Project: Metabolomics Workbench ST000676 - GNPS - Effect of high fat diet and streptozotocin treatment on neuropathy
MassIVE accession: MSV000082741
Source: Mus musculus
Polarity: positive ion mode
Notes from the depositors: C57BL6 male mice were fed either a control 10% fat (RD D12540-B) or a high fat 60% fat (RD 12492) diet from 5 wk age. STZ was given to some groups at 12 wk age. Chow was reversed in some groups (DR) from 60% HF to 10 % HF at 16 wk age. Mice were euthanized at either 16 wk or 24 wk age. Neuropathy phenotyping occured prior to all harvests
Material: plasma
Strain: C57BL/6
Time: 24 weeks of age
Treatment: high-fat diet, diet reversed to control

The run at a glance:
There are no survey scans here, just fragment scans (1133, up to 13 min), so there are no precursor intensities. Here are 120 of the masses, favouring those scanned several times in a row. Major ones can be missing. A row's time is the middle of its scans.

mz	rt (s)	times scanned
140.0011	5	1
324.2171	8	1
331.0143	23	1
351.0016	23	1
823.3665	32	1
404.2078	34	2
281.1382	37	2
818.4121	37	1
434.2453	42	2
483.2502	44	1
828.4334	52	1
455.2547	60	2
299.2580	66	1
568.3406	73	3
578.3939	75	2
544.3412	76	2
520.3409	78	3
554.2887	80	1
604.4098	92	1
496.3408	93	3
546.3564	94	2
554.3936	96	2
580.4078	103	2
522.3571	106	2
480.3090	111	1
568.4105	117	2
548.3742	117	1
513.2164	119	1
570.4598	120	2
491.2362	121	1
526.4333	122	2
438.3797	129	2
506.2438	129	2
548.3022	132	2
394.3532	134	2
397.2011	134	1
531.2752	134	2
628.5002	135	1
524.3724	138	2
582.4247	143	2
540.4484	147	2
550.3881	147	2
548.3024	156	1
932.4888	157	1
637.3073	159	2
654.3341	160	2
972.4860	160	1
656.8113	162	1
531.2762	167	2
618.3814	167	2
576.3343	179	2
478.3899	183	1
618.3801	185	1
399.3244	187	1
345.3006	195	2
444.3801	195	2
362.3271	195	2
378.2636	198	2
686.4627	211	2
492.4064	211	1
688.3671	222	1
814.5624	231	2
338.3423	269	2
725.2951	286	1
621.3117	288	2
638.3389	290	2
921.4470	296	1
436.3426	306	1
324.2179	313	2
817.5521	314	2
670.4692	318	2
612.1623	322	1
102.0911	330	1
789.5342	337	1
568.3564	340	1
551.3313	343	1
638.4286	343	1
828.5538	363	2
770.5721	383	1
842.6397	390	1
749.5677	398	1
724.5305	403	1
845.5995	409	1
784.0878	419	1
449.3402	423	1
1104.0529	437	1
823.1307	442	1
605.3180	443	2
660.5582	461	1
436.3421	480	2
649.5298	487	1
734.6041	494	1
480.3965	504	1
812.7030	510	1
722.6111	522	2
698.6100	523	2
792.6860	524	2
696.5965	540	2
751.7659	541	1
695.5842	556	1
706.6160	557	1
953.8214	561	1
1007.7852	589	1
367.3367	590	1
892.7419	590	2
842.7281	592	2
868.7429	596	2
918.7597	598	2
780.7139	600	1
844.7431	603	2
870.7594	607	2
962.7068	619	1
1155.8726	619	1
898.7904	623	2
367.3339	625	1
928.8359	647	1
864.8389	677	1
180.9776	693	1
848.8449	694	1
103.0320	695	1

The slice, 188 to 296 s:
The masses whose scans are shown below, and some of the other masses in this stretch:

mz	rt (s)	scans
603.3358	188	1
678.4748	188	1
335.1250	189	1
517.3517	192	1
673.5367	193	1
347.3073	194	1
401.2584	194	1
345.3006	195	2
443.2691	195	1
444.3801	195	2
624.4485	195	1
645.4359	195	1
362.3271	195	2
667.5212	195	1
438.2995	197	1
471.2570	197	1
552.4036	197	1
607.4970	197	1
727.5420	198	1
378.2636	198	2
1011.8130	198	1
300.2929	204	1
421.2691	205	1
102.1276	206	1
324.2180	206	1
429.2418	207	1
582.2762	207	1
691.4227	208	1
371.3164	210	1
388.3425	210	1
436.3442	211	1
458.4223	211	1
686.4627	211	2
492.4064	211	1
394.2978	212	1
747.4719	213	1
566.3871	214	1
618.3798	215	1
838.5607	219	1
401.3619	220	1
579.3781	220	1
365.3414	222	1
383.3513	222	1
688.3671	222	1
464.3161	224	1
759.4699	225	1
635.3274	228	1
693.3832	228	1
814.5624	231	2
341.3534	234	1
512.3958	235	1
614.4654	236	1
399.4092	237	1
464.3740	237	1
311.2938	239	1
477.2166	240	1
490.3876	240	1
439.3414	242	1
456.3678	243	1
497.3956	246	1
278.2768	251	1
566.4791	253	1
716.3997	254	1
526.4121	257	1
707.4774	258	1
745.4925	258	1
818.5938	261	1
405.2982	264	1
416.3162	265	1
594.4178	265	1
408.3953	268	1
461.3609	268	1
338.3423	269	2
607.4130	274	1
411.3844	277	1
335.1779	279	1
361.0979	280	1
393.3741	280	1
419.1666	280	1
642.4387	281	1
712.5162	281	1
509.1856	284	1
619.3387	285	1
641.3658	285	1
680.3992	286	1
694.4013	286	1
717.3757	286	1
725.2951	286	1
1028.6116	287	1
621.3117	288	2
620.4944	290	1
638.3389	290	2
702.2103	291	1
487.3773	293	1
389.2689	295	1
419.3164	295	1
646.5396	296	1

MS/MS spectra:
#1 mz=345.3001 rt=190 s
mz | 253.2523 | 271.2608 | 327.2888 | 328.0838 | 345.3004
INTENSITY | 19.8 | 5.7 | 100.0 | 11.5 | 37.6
Composition C20H41O4+; not identified further.
Peak formulas, by exact mass: 345.3004 C20H41O4+ (precursor) | 327.2888 C20H39O3+ loss of H2O | 271.2608 C17H35O2+ loss of C3H6O2 | 253.2523 C17H33O+ loss of C3H8O3

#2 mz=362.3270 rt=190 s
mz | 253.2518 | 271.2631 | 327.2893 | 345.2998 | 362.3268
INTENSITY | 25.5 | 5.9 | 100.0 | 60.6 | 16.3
Probably MG 17:0, C20H40O4, as [M+NH4]+.
Peak formulas, by exact mass: 362.3268 C20H44NO4+ (precursor) | 345.2998 C20H41O4+ loss of NH3 | 327.2893 C20H39O3+ loss of H2O + NH3 | 271.2631 C17H35O2+ loss of C3H9NO2 | 253.2518 C17H33O+

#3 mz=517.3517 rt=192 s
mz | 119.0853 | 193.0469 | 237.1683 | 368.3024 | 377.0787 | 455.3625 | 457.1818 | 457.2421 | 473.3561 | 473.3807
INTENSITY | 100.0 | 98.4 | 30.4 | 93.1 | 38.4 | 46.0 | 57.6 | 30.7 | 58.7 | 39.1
Small ions: 119.0853 C9H11+.

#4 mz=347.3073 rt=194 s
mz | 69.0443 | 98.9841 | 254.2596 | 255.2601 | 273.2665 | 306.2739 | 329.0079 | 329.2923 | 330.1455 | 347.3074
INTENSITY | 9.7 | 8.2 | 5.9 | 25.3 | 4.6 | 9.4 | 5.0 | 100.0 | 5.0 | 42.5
Tentative composition C22H39N2O+. A better scan would help confirm this.
Peak formulas, by exact mass: 347.3074 C22H39N2O+ (precursor) | 329.2923 C22H37N2+ loss of H2O | 69.0443 C3H5N2+

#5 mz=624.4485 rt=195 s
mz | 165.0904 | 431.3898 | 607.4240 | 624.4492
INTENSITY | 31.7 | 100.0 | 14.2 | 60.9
C35H62NO8+; most likely C35H58O8 as [M+NH4]+. No structure assigned.
Peak formulas, by exact mass: 624.4492 C35H62NO8+ (precursor) | 431.3898 C29H51O2+ loss of C6H11NO6 | 165.0904 C10H13O2+
Chance of each structure for C35H58O8 [M+NH4]+: Cc1c(C)c2c(c(C)c1OC1OC(C(=O)O)C(O)C(O)C1O)CCC(C)(CCCC(C)CCCC(C)CCCC(C)C)O2 (in silico): 23% | other: 77%

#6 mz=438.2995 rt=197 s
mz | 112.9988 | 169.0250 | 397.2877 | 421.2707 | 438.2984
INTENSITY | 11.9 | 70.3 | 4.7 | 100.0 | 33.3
Precursor loses NH3 to 421.2707. Formula candidates: C21H45NO6P+, score 0.63. If C21H45NO6P+: assigned ions: 421.2707 C21H42O6P+, 169.0250 C4H10O5P+, 112.9988 CH6O4P+.

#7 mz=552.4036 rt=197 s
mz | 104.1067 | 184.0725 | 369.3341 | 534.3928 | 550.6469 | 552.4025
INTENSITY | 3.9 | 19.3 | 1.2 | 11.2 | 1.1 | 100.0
lysophosphatidylcholine; LPC 20:0; C28H58NO7P; [M+H]+.
Peak formulas, by exact mass: 552.4025 C28H59NO7P+ (precursor) | 534.3928 C28H57NO6P+ loss of H2O | 369.3341 C23H45O3+ loss of C5H14NO4P | 184.0725 C5H15NO4P+ | 104.1067 C5H14NO+

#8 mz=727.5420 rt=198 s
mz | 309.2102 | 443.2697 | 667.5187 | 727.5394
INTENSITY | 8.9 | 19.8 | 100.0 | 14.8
Precursor loses C2H4O2 to 667.5187. Formula candidates: C38H81O8P2+, score 0.17.

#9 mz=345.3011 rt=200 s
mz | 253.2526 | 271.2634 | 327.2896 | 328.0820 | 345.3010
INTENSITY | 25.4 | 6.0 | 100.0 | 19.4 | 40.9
Comes out with scan 2, and the two masses fit one molecule, C20H40O4, as [M+NH4]+ there and [M+H]+ here. That would make the ion C20H41O4+.
Peak formulas, by exact mass: 345.3010 C20H41O4+ (precursor) | 327.2896 C20H39O3+ loss of H2O | 271.2634 C17H35O2+ loss of C3H6O2 | 253.2526 C17H33O+ loss of C3H8O3

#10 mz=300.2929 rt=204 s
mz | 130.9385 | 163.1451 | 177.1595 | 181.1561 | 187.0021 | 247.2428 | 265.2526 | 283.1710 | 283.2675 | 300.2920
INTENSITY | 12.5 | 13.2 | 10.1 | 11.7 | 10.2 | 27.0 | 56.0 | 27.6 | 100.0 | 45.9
Composition C18H38NO2+; not identified further. A better scan would help confirm this.

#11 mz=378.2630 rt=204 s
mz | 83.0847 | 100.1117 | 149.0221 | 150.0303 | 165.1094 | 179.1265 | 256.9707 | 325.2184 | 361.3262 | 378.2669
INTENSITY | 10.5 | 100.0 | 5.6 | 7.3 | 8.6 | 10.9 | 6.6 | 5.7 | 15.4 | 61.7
Small ions: 100.1117 C6H14N+, 83.0847 C6H11+.

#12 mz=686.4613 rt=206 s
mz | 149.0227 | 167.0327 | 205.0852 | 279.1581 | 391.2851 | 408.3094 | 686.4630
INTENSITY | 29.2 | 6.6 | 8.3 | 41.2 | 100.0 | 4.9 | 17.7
Formula candidates: C40H64NO8+, score 0.12.

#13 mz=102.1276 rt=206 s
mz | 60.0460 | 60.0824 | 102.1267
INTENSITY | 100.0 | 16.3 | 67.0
Tentative composition C6H16N+.

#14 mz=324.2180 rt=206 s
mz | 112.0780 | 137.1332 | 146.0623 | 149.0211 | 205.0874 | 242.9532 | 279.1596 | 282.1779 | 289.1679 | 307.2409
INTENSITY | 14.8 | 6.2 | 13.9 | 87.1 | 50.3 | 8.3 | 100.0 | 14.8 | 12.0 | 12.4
Precursor loses C2H7N to 279.1596. Small ions: 137.1332 C10H17+.

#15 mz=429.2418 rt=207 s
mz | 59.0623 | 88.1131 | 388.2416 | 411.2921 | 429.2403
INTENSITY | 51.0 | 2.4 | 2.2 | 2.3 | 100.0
Tentative composition C24H38KO4+. This ion alone may not settle the call.

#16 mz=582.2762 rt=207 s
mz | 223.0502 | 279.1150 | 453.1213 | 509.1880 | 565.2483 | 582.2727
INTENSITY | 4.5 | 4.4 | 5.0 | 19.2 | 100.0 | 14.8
Tentative composition C29H46NO7P2+.
Peak formulas, by exact mass: 582.2727 C29H46NO7P2+ (precursor) | 565.2483 C29H43O7P2+ loss of NH3 | 453.1213 C21H27O7P2+ loss of C8H19N

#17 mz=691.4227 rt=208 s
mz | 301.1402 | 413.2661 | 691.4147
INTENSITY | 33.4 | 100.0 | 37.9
Tentative composition C40H60NaO8+. A better scan would help confirm this.
Peak formulas, by exact mass: 691.4147 C40H60NaO8+ (precursor) | 301.1402 C16H22NaO4+

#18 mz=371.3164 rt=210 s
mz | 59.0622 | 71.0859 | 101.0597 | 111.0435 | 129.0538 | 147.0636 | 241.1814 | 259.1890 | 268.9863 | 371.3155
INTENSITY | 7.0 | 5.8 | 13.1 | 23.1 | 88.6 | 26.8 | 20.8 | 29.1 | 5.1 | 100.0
C22H42O4, seen as [M+H]+. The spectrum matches Di(2-ethylhexyl) adipate, CCCCC(CC)COC(=O)CCCCC(=O)OCC(CC)CCCC (MSI level 2). A positional isomer or stereoisomer could give the same spectrum.
Peak formulas, by exact mass: 371.3155 C22H43O4+ (precursor) | 259.1890 C14H27O4+ loss of C8H16 | 129.0538 C6H9O3+ | 111.0435 C6H7O2+ | 101.0597 C5H9O2+ | 71.0859 C5H11+

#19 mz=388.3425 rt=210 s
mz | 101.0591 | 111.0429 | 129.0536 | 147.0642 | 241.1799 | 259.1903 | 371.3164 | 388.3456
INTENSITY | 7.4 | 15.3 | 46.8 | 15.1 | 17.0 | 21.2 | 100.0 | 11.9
Comes out with scan 18, and together they fit one molecule, C22H42O4, as [M+H]+ there and [M+NH4]+ here. [M+NH4]+ of C22H42O4, probably Di(2-ethylhexyl) adipate, CCCCC(CC)COC(=O)CCCCC(=O)OCC(CC)CCCC.
Peak formulas, by exact mass: 388.3456 C22H46NO4+ (precursor) | 371.3164 C22H43O4+ loss of NH3 | 259.1903 C14H27O4+ loss of C8H19N | 147.0642 C6H11O4+ | 129.0536 C6H9O3+ | 111.0429 C6H7O2+ | 101.0591 C5H9O2+
Chance of each structure for C22H42O4 [M+NH4]+: Di(2-ethylhexyl) adipate, CCCCC(CC)COC(=O)CCCCC(=O)OCC(CC)CCCC: 85% | Dioctyl adipate, CCCCCCCCOC(=O)CCCCC(=O)OCCCCCCCC: 7% | other: 8%

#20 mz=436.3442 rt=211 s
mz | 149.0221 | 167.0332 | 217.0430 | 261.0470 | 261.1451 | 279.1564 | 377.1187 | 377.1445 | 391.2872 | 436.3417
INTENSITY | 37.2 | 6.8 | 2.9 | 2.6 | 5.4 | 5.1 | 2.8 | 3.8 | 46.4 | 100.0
Tentative composition C26H46NO4+. A better scan would help confirm this.

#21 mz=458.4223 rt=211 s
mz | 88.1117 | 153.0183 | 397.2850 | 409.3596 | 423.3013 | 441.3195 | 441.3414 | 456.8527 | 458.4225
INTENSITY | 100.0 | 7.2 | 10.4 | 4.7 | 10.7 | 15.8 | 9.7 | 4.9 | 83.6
Small ions: 88.1117 C5H14N+. Formula candidates: C27H56NO4+, score 0.48.

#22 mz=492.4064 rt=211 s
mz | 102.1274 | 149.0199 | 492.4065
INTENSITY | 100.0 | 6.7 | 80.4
Tentative composition C30H54NO4+. A better scan would help confirm this.

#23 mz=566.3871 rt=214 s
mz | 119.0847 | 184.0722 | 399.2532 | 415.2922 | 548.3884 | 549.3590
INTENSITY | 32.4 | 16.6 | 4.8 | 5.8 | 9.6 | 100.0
Precursor loses NH3 to 549.3590. Small ions: 119.0847 C9H11+.

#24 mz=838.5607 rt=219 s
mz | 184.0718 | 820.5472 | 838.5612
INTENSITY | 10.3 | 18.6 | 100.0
C46H81NO10P+; most likely C46H80NO10P as [M+H]+. No structure assigned. A better scan would help confirm this.
Peak formulas, by exact mass: 838.5612 C46H81NO10P+ (precursor) | 820.5472 C46H79NO9P+ loss of H2O | 184.0718 C5H15NO4P+

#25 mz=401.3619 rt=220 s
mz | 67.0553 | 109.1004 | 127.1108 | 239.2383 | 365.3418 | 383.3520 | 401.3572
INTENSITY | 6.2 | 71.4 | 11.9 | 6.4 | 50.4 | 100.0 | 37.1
C24H49O4+; most likely C24H48O4 as [M+H]+. No structure assigned.
Peak formulas, by exact mass: 401.3572 C24H49O4+ (precursor) | 383.3520 C24H47O3+ loss of H2O | 365.3418 C24H45O2+ loss of 2 H2O | 127.1108 C8H15O+ | 109.1004 C8H13+

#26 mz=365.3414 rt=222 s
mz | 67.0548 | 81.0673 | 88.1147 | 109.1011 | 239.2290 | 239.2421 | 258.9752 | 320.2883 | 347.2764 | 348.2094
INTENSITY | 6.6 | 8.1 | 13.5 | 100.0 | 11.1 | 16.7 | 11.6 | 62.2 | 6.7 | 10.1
Appears at about the same time as scan 25, and together they fit one molecule, C24H48O4, as [M+H]+ there and [M+H-2H2O]+ here. From this scan alone: Small ions: 109.1011 C8H13+, 67.0548 C5H7+.

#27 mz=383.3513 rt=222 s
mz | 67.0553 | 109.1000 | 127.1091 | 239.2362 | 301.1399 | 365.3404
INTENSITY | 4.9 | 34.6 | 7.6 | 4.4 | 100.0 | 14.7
Elutes with scan 25, and the two masses fit one molecule, C24H48O4, as [M+H]+ there and [M+H-H2O]+ here. So this ion is probably C24H47O3+.

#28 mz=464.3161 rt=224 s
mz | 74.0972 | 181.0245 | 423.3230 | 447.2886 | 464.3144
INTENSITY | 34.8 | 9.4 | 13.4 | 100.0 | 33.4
Precursor loses NH3 to 447.2886. Formula candidates: C23H47NO6P+, score 0.64; C22H46N3O5S+, score 0.12. If C23H47NO6P+: fragments: 447.2886 C23H44O6P+, 181.0245 C5H10O5P+, 74.0972 C4H12N+.

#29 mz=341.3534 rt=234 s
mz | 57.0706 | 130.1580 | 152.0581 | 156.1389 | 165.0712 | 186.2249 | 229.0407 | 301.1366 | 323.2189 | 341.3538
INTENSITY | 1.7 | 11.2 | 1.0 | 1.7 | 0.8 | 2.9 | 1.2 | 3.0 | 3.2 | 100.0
[M+H]+ of C21H44N2O; a weak lead is 1,1-dibutyl-3-dodecylurea, CCCCCCCCCCCCNC(=O)N(CCCC)CCCC or something close to it. Class: Organic carbonic acids and derivatives. A better scan would help confirm this.
Peak formulas, by exact mass: 341.3538 C21H45N2O+ (precursor) | 156.1389 C9H18NO+ loss of C12H27N | 130.1580 C8H20N+ | 57.0706 C4H9+

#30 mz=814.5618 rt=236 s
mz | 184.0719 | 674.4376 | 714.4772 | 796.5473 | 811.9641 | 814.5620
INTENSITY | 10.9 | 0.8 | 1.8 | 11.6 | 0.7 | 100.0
C44H81NO10P+; most likely C44H80NO10P as [M+H]+. No structure assigned.
Peak formulas, by exact mass: 814.5620 C44H81NO10P+ (precursor) | 796.5473 C44H79NO9P+ loss of H2O | 714.4772 C39H71O9P+• | 674.4376 C35H65NO9P+ loss of C9H16O | 184.0719 C5H15NO4P+

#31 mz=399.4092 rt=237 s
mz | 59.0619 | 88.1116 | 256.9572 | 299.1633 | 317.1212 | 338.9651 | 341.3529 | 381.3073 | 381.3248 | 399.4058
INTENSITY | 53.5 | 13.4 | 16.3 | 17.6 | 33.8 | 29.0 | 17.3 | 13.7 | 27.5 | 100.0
Small ions: 88.1116 C5H14N+.

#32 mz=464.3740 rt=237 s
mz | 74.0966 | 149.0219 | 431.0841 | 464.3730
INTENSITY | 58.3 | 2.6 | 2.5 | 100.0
Tentative composition C28H50NO4+.
Peak formulas, by exact mass: 464.3730 C28H50NO4+ (precursor) | 149.0219 C8H5O3+ | 74.0966 C4H12N+

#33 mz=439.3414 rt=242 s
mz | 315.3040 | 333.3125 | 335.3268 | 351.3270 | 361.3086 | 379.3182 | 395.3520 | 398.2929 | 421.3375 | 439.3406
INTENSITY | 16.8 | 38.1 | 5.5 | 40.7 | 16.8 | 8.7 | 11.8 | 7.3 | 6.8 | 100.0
[M+H]+ of C26H46O5; a weak lead is CCCCCCCCCCCCCCCCCC=C1CC(CO)(COC(C)=O)OC1=O or something close to it.
Peak formulas, by exact mass: 439.3406 C26H47O5+ (precursor) | 395.3520 C25H47O3+ loss of CO2 | 379.3182 C24H43O3+ loss of C2H4O2 | 361.3086 C24H41O2+ loss of C2H6O3 | 351.3270 C23H43O2+ loss of C3H4O3 | 333.3125 C23H41O+ loss of C3H6O4 | 315.3040 C23H39+ loss of C3H8O5

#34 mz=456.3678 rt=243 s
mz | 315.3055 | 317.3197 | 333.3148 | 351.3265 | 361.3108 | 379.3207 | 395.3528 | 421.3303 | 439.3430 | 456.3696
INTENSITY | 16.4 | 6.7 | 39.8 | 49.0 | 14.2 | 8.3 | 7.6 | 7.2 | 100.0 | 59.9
Elutes with scan 33, and together they fit one molecule, C26H46O5, as [M+H]+ there and [M+NH4]+ here. That would make the ion C26H50NO5+.
Peak formulas, by exact mass: 456.3696 C26H50NO5+ (precursor) | 439.3430 C26H47O5+ loss of NH3 | 421.3303 C26H45O4+ loss of H2O + NH3 | 395.3528 C25H47O3+ loss of CH3NO2 | 379.3207 C24H43O3+ loss of C2H7NO2 | 361.3108 C24H41O2+ | 351.3265 C23H43O2+ loss of C3H7NO3 | 333.3148 C23H41O+ loss of C3H9NO4 | 317.3197 C23H41+ loss of C3H9NO5 | 315.3055 C23H39+
Chance of each structure for C26H46O5 [M+NH4]+: CCCCCCCCCCCCCCCCCC=C1CC(CO)(COC(C)=O)OC1=O: 46% | other: 54%

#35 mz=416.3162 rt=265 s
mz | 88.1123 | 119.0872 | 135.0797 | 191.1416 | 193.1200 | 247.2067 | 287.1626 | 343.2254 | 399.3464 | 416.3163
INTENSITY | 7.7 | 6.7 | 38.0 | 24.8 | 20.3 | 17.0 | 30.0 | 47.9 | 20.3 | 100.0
Composition C26H42NO3+; not identified further. Class: Benzene and substituted derivatives.
Peak formulas, by exact mass: 416.3163 C26H42NO3+ (precursor) | 343.2254 C22H31O3+ loss of C4H11N | 287.1626 C18H23O3+ loss of C8H19N | 247.2067 C17H27O+ loss of C9H15NO2 | 191.1416 C13H19O+ | 135.0797 C9H11O+
Chance of each structure for C26H38O3 [M+NH4]+: CC(C)(C)c1ccc(OCCCOCCCOc2ccc(C(C)(C)C)cc2)cc1 (in silico): 11% | other: 89%

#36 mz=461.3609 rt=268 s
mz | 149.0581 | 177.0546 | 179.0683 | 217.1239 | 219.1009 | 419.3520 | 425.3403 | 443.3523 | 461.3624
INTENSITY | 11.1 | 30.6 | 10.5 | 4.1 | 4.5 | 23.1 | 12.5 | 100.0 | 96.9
Composition C29H49O4+; not identified further.
Peak formulas, by exact mass: 461.3624 C29H49O4+ (precursor) | 443.3523 C29H47O3+ loss of H2O | 425.3403 C29H45O2+ loss of 2 H2O | 419.3520 C27H47O3+ loss of C2H2O | 219.1009 C13H15O3+ | 177.0546 C10H9O3+
Chance of each structure for C29H48O4 [M+H]+: Cc1c(C)c2c(c(C(=O)O)c1O)CCC(C)(CCCC(C)CCCC(C)CCCC(C)C)O2: 27% | Cc1c(O)c(C)c(C(=O)O)c2c1CCC(C)(CCCC(C)CCCC(C)CCCC(C)C)O2: 23% | Cc1c(O)c(C(=O)O)c(C)c2c1CCC(C)(CCCC(C)CCCC(C)CCCC(C)C)O2 (in silico): 5% | CCCCCCCCCCCCCCCCC1(C)CCc2c(c(C)c(C)c(O)c2C(=O)O)O1: 4% | other: 41%

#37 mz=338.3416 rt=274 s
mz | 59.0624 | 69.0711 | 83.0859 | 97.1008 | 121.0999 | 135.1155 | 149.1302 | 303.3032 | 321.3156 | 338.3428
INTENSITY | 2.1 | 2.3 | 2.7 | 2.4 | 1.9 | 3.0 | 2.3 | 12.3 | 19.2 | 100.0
Composition C22H44NO+; not identified further. Class: Fatty Acyls.
Peak formulas, by exact mass: 338.3428 C22H44NO+ (precursor) | 321.3156 C22H41O+ loss of NH3 | 303.3032 C22H39+ loss of H2O + NH3 | 135.1155 C10H15+ | 121.0999 C9H13+ | 97.1008 C7H13+ | 83.0859 C6H11+

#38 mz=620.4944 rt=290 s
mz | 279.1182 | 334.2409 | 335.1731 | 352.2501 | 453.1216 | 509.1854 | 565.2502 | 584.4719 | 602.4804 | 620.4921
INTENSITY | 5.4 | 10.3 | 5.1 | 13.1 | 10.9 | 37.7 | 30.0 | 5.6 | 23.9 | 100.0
Precursor loses H2O to 602.4804, 2 H2O to 584.4719.

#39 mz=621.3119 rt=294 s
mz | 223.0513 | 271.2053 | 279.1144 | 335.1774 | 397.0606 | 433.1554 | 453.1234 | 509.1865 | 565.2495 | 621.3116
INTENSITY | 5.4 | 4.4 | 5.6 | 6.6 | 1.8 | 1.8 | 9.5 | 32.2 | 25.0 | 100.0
C33H51O7P2+; most likely C33H50O7P2 as [M+H]+. No structure assigned. Class: Benzene and substituted derivatives.
Peak formulas, by exact mass: 621.3116 C33H51O7P2+ (precursor) | 565.2495 C29H43O7P2+ loss of C4H8 | 509.1865 C25H35O7P2+ loss of C8H16 | 453.1234 C21H27O7P2+ loss of C12H24 | 433.1554 C19H31O7P2+ loss of C14H20 | 397.0606 C17H19O7P2+ | 271.2053 C19H27O+ | 223.0513 C11H12O3P+

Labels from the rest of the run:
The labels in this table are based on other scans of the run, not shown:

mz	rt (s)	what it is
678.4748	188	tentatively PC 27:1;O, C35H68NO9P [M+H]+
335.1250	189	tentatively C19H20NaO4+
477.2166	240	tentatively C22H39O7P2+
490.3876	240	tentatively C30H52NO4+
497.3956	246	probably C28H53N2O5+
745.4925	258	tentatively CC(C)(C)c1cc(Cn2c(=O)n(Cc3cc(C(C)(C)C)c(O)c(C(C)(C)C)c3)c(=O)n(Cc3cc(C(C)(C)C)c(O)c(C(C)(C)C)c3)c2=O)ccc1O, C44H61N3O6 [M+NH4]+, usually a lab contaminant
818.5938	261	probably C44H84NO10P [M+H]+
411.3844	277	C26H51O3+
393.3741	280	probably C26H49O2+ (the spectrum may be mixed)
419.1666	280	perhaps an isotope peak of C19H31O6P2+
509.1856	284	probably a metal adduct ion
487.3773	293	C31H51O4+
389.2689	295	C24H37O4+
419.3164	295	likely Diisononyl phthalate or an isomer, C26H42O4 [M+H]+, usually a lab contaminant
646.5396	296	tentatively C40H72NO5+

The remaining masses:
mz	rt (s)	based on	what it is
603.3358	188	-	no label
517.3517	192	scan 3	no label
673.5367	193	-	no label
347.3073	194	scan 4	tentatively C22H39N2O+
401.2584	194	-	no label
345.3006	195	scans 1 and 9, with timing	probably [M+H]+ of the molecule that gives 362.3271 (likely MG 17:0)
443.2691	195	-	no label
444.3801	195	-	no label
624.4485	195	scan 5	probably C35H58O8 [M+NH4]+
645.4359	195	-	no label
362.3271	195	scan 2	likely MG 17:0, C20H40O4 [M+NH4]+
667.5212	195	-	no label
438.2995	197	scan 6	no label
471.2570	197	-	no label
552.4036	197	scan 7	LPC 20:0, C28H58NO7P [M+H]+
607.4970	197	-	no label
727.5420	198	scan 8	no label
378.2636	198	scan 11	no label
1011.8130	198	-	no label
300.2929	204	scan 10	probably C18H38NO2+
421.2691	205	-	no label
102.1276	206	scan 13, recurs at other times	tentatively C6H16N+ (perhaps background, or a peak's tail)
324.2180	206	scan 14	no label
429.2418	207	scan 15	tentatively C24H38KO4+
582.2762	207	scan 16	tentatively C29H46NO7P2+
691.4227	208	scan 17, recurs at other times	tentatively C40H60NaO8+ (perhaps background, or a peak's tail)
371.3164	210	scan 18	putatively Di(2-ethylhexyl) adipate, C22H42O4 [M+H]+, usually a lab contaminant
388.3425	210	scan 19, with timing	probably [M+NH4]+ of the molecule that gives 371.3164 (putatively Di(2-ethylhexyl) adipate), usually a lab contaminant
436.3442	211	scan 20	tentatively C26H46NO4+
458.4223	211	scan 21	no label
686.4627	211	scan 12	no label
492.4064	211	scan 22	tentatively C30H54NO4+
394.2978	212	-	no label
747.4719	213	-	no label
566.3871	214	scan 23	no label
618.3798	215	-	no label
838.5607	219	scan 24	probably C46H80NO10P [M+H]+
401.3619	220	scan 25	probably C24H48O4 [M+H]+
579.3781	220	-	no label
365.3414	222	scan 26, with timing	probably [M+H-2H2O]+ of the molecule that gives 401.3619 (C24H48O4)
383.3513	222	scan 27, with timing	probably [M+H-H2O]+ of the molecule that gives 401.3619 (C24H48O4)
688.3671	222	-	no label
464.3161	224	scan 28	no label
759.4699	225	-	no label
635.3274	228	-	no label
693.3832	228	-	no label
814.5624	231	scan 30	probably C44H80NO10P [M+H]+
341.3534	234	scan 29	tentatively 1,1-dibutyl-3-dodecylurea or an isomer, C21H44N2O [M+H]+, usually a lab contaminant
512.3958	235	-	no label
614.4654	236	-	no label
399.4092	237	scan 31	no label
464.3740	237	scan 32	tentatively C28H50NO4+
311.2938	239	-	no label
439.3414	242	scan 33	tentatively CCCCCCCCCCCCCCCCCC=C1CC(CO)(COC(C)=O)OC1=O or an isomer, C26H46O5 [M+H]+
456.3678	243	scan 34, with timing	probably [M+NH4]+ of the molecule that gives 439.3414 (tentatively CCCCCCCCCCCCCCCCCC=C1CC(CO)(COC(C)=O)OC1=O or an isomer)
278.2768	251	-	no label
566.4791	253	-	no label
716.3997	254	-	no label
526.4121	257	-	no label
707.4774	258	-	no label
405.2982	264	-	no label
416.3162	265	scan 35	C26H42NO3+
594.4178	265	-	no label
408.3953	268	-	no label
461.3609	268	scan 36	C29H49O4+
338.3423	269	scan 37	C22H44NO+
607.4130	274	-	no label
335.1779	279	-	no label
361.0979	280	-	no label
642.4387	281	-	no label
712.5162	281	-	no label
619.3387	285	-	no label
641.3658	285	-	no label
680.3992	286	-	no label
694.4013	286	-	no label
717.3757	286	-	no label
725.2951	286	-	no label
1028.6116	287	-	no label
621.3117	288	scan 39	probably C33H50O7P2 [M+H]+
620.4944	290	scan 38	no label
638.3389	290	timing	probably [M+NH4]+ of the molecule that gives 621.3117 (C33H50O7P2)
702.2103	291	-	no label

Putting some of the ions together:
- At 195 s, 2 masses probably come from one molecule, likely MG 17:0 (C20H40O4): 362.3271 [M+NH4]+ and 345.3006 [M+H]+.
- At 210 s, 2 masses probably come from one molecule, putatively Di(2-ethylhexyl) adipate (C22H42O4), usually a lab contaminant: 371.3164 [M+H]+ and 388.3425 [M+NH4]+.
- At 220 s, 3 masses probably come from one molecule, C24H48O4: 401.3619 [M+H]+, 383.3513 [M+H-H2O]+ and 365.3414 [M+H-2H2O]+.
- At 242 s, 2 masses probably come from one molecule, tentatively CCCCCCCCCCCCCCCCCC=C1CC(CO)(COC(C)=O)OC1=O or an isomer (C26H46O5): 439.3414 [M+H]+ and 456.3678 [M+NH4]+.
- At 288 s, 2 masses probably come from one molecule, C33H50O7P2: 621.3117 [M+H]+ and 638.3389 [M+NH4]+.